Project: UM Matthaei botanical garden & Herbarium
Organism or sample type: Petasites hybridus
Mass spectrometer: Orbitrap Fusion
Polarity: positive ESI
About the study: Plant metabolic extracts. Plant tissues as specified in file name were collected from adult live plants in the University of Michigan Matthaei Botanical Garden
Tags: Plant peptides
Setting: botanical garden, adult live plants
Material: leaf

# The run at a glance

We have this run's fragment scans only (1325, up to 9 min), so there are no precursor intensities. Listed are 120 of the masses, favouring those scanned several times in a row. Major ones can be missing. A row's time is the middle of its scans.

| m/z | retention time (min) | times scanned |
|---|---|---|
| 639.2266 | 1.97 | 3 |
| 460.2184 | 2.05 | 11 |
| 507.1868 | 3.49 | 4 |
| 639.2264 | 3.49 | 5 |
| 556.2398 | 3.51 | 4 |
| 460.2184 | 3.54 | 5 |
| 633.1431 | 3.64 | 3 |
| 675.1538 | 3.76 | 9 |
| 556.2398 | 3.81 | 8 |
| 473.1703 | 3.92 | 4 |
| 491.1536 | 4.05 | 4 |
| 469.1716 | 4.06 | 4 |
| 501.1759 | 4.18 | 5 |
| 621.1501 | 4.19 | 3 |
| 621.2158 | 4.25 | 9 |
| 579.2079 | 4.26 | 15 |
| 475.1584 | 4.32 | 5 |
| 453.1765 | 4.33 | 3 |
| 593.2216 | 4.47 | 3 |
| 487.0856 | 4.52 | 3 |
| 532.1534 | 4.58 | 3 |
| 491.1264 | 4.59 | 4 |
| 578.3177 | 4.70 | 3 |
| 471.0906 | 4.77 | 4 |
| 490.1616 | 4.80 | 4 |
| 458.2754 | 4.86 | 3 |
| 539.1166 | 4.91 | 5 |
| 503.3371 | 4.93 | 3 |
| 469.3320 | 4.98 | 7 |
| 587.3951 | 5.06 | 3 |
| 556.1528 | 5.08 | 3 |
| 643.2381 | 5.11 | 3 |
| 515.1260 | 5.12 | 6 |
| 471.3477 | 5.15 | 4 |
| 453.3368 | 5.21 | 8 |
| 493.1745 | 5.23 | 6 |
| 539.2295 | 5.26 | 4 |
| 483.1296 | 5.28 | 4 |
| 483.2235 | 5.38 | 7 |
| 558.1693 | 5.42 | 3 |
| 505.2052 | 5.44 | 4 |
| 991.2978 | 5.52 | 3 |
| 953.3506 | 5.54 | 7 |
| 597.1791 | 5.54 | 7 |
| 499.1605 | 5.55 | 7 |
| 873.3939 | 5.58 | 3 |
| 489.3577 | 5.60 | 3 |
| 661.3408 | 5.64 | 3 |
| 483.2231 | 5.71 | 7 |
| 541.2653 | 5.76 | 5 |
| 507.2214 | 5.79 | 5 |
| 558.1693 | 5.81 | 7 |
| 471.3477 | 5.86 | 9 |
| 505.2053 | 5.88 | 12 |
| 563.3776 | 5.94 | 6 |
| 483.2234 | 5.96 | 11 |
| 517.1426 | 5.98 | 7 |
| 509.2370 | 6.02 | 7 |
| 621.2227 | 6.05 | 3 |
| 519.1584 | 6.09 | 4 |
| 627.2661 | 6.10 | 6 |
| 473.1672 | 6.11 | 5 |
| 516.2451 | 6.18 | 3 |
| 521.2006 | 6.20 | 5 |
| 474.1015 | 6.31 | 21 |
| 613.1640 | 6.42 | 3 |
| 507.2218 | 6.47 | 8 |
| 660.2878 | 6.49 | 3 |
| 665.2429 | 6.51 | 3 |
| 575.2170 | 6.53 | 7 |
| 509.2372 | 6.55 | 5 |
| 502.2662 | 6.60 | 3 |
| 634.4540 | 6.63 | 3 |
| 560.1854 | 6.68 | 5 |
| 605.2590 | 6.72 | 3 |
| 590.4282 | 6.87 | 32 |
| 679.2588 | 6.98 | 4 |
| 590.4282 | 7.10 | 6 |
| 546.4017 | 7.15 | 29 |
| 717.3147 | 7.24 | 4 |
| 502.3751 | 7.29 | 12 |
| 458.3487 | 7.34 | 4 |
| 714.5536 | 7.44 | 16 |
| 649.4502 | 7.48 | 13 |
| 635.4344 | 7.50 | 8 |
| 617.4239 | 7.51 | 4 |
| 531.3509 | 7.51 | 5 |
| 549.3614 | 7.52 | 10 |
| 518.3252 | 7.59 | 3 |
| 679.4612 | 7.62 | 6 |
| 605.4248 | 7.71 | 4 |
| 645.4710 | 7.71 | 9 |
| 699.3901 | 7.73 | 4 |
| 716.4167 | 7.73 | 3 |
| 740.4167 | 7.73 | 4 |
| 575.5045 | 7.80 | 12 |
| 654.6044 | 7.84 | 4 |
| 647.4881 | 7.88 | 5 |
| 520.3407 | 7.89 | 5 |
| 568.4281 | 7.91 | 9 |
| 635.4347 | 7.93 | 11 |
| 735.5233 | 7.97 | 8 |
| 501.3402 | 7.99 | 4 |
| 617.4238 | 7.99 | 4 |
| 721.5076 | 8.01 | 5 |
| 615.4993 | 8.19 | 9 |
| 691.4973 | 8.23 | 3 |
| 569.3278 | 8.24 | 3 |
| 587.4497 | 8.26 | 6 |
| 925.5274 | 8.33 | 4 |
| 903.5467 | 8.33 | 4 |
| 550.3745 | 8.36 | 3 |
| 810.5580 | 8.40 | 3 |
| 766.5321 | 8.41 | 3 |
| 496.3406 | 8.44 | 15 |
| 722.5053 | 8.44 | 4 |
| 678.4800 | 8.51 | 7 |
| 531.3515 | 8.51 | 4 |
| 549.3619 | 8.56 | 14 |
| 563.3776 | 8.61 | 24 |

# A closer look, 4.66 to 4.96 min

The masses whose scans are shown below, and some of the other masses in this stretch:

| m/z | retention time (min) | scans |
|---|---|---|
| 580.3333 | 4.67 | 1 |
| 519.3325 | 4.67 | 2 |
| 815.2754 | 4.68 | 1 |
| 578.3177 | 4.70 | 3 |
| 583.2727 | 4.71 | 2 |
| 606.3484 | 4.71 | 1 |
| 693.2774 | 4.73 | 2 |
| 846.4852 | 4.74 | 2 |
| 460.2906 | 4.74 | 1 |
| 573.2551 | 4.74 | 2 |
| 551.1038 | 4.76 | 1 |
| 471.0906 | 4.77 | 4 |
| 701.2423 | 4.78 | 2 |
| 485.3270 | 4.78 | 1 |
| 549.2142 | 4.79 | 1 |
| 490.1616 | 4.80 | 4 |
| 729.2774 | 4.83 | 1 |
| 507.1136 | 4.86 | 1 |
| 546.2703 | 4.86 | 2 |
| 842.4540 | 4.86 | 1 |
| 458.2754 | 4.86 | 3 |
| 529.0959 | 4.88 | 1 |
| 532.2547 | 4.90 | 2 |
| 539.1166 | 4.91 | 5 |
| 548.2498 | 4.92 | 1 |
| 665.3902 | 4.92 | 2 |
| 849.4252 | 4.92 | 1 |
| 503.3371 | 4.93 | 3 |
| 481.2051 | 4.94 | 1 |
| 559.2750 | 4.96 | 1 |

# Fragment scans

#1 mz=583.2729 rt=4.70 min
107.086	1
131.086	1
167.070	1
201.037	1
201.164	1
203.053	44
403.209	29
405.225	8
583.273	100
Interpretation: Peaks explained: 405.225 C21H34NaO6+, 403.209 C21H32NaO6+, 203.053 C6H12NaO6+. Likely formula C27H44O12 ([M+Na]+, ion C27H44NaO12+).

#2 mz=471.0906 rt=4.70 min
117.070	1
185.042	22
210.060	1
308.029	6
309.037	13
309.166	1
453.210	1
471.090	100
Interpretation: Neutral losses: C6H10O5 to 309.037. [M+Na]+ of C21H20O11; probably Kaempferol-3-O-glucoside, O=c1c(OC2OC(CO)C(O)C(O)C2O)c(-c2ccc(O)cc2)oc2cc(O)cc(O)c12 or a near isomer. Class: Flavonoids.

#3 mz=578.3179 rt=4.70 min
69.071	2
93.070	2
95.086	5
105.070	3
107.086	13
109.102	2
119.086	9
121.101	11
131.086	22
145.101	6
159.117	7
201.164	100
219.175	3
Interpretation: Elutes with scan 1, and together they fit one molecule, C27H44O12, as [M+Na]+ there and [M+NH4]+ here. The ion is then C27H48NO12+.

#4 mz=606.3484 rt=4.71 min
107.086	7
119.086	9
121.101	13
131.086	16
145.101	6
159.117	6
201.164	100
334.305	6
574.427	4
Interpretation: By mass alone: 145.101 C11H13+, 131.086 C10H11+, 121.101 C9H13+, 119.086 C9H11+, 107.086 C8H11+. Tentative formulas, best first: C29H52NO12+, score 0.71. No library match.

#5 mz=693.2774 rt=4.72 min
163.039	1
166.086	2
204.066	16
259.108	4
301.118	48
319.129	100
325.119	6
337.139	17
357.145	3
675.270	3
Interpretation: Likely formula C35H40N4O11 ([M+H]+, ion C35H41N4O11+). Class: Tetrapyrroles and derivatives.
Chance of each structure for C35H40N4O11 [M+H]+:
- COC(=O)C1C(=O)c2c([nH]c(Cc3[nH]c(C=O)c(C)c3CCO)c2C)C1c1[nH]c(C=C2NC(=O)C(C(O)CO)=C2CO)c(C)c1CCC(=O)O (in silico): 0.11
- something else: 0.89

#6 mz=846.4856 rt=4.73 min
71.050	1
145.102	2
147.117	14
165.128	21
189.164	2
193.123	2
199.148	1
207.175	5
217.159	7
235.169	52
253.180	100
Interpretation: Tentative composition C42H72NO16+. This scan alone may not settle the call.

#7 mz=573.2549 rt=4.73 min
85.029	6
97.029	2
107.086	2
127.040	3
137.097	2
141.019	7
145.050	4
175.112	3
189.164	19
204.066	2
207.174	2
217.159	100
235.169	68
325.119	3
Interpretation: The ion is C27H41O13+.

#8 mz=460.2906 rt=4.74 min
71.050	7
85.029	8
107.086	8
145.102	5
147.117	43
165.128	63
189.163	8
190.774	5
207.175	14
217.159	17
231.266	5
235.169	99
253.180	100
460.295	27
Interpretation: Assigned ions: 253.180 C15H25O3+, 235.169 C15H23O2+, 217.159 C15H21O+, 207.175 C14H23O+, 165.128 C11H17O+, 147.117 C11H15+. Likely formula C23H38O8 ([M+NH4]+, ion C23H42NO8+).

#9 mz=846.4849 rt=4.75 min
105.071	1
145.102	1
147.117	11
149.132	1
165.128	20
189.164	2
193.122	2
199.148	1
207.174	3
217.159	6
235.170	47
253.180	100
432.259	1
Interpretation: Likely formula C42H68O16 ([M+NH4]+, ion C42H72NO16+). This scan alone may not settle the call.

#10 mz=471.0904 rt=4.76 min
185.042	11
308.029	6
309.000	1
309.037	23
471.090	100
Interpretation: Neutral losses: C6H10O5 to 309.037. [M+Na]+ of C21H20O11; probably Kaempferol-3-O-glucoside, O=c1c(OC2OC(CO)C(O)C(O)C2O)c(-c2ccc(O)cc2)oc2cc(O)cc(O)c12 or a near isomer. Class: Flavonoids.

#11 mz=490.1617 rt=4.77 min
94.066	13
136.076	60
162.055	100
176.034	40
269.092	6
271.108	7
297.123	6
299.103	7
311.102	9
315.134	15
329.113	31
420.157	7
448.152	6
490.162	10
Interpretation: Assigned product ions: 176.034 C9H6NO3+, 162.055 C9H8NO2+, 136.076 C8H10NO+. Likely formula C26H23N3O7 ([M+H]+, ion C26H24N3O7+).

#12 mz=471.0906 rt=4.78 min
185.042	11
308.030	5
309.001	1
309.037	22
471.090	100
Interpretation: Neutral losses: C6H10O5 to 309.037. [M+Na]+ of C21H20O11; probably Kaempferol-3-O-glucoside, O=c1c(OC2OC(CO)C(O)C(O)C2O)c(-c2ccc(O)cc2)oc2cc(O)cc(O)c12 or a near isomer. Class: Flavonoids.

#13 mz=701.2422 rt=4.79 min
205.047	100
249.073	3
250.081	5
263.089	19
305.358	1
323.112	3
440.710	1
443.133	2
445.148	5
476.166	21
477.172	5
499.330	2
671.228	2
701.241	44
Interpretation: Tentative composition C33H42NaO15+.

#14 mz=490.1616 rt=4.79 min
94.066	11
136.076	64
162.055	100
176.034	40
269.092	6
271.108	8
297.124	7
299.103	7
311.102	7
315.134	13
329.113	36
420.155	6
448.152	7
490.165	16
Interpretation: Likely formula C26H23N3O7 ([M+H]+, ion C26H24N3O7+).

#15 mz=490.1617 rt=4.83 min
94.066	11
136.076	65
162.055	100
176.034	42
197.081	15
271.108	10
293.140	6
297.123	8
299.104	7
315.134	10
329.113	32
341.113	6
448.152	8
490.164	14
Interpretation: Assigned product ions: 329.113 C17H17N2O5+, 176.034 C9H6NO3+, 162.055 C9H8NO2+, 136.076 C8H10NO+. Likely formula C26H23N3O7 ([M+H]+, ion C26H24N3O7+).

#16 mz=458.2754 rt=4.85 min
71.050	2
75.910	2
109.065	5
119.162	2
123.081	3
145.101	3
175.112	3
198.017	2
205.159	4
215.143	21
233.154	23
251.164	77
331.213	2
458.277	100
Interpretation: Assigned product ions: 251.164 C15H23O3+, 233.154 C15H21O2+, 215.143 C15H19O+. Tentative composition C23H40NO8+.

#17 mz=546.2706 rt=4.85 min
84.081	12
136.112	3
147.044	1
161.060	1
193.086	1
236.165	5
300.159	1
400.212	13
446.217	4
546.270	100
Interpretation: Neutral losses: C6H10O4 to 400.212. Assigned ions: 446.217 C24H32NO7+, 400.212 C23H30NO5+, 236.165 C14H22NO2+, 147.044 C9H7O2+, 136.112 C9H14N+, 84.081 C5H10N+. Tentative composition C29H40NO9+.

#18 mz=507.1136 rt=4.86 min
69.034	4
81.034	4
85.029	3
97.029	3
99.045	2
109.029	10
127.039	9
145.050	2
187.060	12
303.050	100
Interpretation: [M+H]+, C23H22O13, C1(O)C(Oc2c(-c3ccc(O)c(O)c3)oc3cc(O)cc(O)c3c2=O)OC(COC(C)=O)C(O)C1O, Quercetin-3-O-glucosyl-6''-acetate [level 2] Regioisomers cannot be ruled out by MS2. (Flavonoids)

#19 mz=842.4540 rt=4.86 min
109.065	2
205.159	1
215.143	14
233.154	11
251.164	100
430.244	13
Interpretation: Assigned ions: 430.244 C21H36NO8+, 251.164 C15H23O3+, 233.154 C15H21O2+, 215.143 C15H19O+. Tentative composition C42H68NO16+.
Chance of each structure for C42H67NO16 [M+H]+:
- Carbomycin, COC1C(OC(C)=O)CC(=O)OC(C)CC2OC2C=CC(=O)C(C)CC(CC=O)C1OC1OC(C)C(OC2CC(C)(O)C(OC(=O)CC(C)C)C(C)O2)C(N(C)C)C1O: 0.20
- something else: 0.80

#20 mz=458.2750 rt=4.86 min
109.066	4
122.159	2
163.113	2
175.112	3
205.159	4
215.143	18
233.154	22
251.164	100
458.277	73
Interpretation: Tentative composition C23H40NO8+.

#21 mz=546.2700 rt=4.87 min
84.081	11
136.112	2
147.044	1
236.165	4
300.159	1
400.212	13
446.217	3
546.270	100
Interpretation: Neutral losses: C6H10O4 to 400.212. Fragments: 446.217 C24H32NO7+, 400.212 C23H30NO5+, 236.165 C14H22NO2+, 84.081 C5H10N+. Tentative composition C29H40NO9+.

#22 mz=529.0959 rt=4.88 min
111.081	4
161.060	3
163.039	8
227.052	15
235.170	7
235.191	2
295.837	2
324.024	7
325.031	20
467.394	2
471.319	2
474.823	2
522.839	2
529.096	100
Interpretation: Appears at about the same time as scan 18, and together they fit one molecule, C23H22O13, as [M+H]+ there and [M+Na]+ here. Assigned product ions: 325.031 C15H10NaO7+, 227.052 C8H12NaO6+, 163.039 C9H7O3+, 111.081 C7H11O+. Tentatively Quercetin-3-O-glucosyl-6''-acetate, CC(=O)OCC1OC(Oc2c(-c3ccc(O)c(O)c3)oc3cc(O)cc(O)c3c2=O)C(O)C(O)C1O or a related isomer (C23H22O13, [M+Na]+). Class: Flavonoids.

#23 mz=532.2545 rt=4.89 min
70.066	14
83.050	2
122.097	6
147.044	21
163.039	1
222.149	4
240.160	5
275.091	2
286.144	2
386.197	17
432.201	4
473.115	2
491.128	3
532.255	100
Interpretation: Neutral losses: C6H10O4 to 386.197. Tentatively CC=C(C)C(=O)OC1CN2CCCC2C1COC(=O)C=Cc1ccc(OC2OC(C)C(O)C(O)C2O)cc1 or a related isomer (C28H37NO9, [M+H]+).

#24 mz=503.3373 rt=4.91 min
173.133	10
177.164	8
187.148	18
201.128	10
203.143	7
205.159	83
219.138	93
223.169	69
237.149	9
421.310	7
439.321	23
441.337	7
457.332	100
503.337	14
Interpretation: Fragment formulas: 457.332 C29H45O4+, 219.138 C14H19O2+. The ion is C30H47O6+.

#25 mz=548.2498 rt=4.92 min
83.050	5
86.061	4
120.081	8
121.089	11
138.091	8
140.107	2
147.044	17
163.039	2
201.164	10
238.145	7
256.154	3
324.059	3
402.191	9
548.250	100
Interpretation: Neutral losses: C6H10O4 to 402.191. Likely formula C28H37NO10 ([M+H]+, ion C28H38NO10+).

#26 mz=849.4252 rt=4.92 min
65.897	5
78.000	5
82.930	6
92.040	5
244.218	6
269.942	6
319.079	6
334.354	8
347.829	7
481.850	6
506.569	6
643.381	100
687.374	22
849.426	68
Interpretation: The ion is C42H66NaO16+.

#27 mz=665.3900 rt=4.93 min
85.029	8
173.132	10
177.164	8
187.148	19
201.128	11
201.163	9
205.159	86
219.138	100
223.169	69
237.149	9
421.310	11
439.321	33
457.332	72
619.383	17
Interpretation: Peaks explained: 457.332 C29H45O4+, 439.321 C29H43O3+, 223.169 C14H23O2+, 219.138 C14H19O2+, 205.159 C14H21O+, 187.148 C14H19+. The ion is C36H57O11+.

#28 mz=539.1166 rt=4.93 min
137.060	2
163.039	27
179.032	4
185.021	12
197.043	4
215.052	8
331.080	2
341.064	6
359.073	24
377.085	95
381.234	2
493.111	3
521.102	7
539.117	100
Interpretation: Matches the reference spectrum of Isochlorogenic acid A. Formula C25H24O12, ion [M+Na]+, structure C(=O)(C=Cc1ccc(O)c(O)c1)OC1CC(O)(C(=O)O)CC(OC(=O)C=Cc2ccc(O)c(O)c2)C1O.

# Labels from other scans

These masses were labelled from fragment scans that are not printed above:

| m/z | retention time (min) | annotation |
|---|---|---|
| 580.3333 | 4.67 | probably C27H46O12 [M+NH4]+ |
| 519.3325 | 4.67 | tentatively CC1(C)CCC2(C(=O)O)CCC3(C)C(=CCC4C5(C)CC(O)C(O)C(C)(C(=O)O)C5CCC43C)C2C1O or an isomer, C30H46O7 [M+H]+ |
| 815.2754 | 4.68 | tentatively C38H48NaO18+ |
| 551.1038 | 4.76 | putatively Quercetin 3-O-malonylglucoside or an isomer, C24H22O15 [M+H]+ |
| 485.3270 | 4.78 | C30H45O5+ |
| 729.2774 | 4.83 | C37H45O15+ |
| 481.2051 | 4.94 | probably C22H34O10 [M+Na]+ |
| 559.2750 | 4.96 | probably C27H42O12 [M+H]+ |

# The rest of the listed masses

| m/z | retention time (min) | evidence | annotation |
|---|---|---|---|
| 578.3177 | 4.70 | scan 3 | probably C27H44O12 [M+NH4]+ |
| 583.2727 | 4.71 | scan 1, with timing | probably [M+Na]+ of the molecule that gives 578.3177 (C27H44O12) |
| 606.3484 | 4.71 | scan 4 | not assigned |
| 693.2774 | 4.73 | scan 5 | probably C35H40N4O11 [M+H]+ |
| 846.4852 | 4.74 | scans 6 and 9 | probably C42H68O16 [M+NH4]+ |
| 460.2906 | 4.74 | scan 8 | probably C23H38O8 [M+NH4]+ |
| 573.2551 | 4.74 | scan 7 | C27H41O13+ |
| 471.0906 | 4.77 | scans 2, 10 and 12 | likely Kaempferol-3-O-glucoside or an isomer, C21H20O11 [M+Na]+ |
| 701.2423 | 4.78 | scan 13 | tentatively C33H42NaO15+ |
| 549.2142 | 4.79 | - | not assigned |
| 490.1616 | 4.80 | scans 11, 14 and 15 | probably C26H23N3O7 [M+H]+ |
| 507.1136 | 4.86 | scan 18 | putatively Quercetin-3-O-glucosyl-6''-acetate or an isomer, C23H22O13 [M+H]+ |
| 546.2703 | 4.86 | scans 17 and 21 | tentatively C29H40NO9+ |
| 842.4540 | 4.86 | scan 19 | tentatively C42H68NO16+ |
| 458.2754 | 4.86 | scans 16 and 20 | tentatively C23H40NO8+ |
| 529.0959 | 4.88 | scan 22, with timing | probably [M+Na]+ of the molecule that gives 507.1136 (putatively Quercetin-3-O-glucosyl-6''-acetate or an isomer) |
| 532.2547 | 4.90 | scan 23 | tentatively CC=C(C)C(=O)OC1CN2CCCC2C1COC(=O)C=Cc1ccc(OC2OC(C)C(O)C(O)C2O)cc1 or an isomer, C28H37NO9 [M+H]+ |
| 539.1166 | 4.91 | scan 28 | putatively Isochlorogenic acid A, C25H24O12 [M+Na]+ |
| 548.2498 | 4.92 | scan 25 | probably C28H37NO10 [M+H]+ |
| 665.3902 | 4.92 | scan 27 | C36H57O11+ |
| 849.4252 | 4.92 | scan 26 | C42H66NaO16+ |
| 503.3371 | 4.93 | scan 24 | C30H47O6+ |

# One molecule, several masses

- At 4.70 min, 2 masses probably come from one molecule, C27H44O12: 578.3177 [M+NH4]+ and 583.2727 [M+Na]+.
- At 4.86 min, 2 masses probably come from one molecule, putatively Quercetin-3-O-glucosyl-6''-acetate or an isomer (C23H22O13): 507.1136 [M+H]+ and 529.0959 [M+Na]+.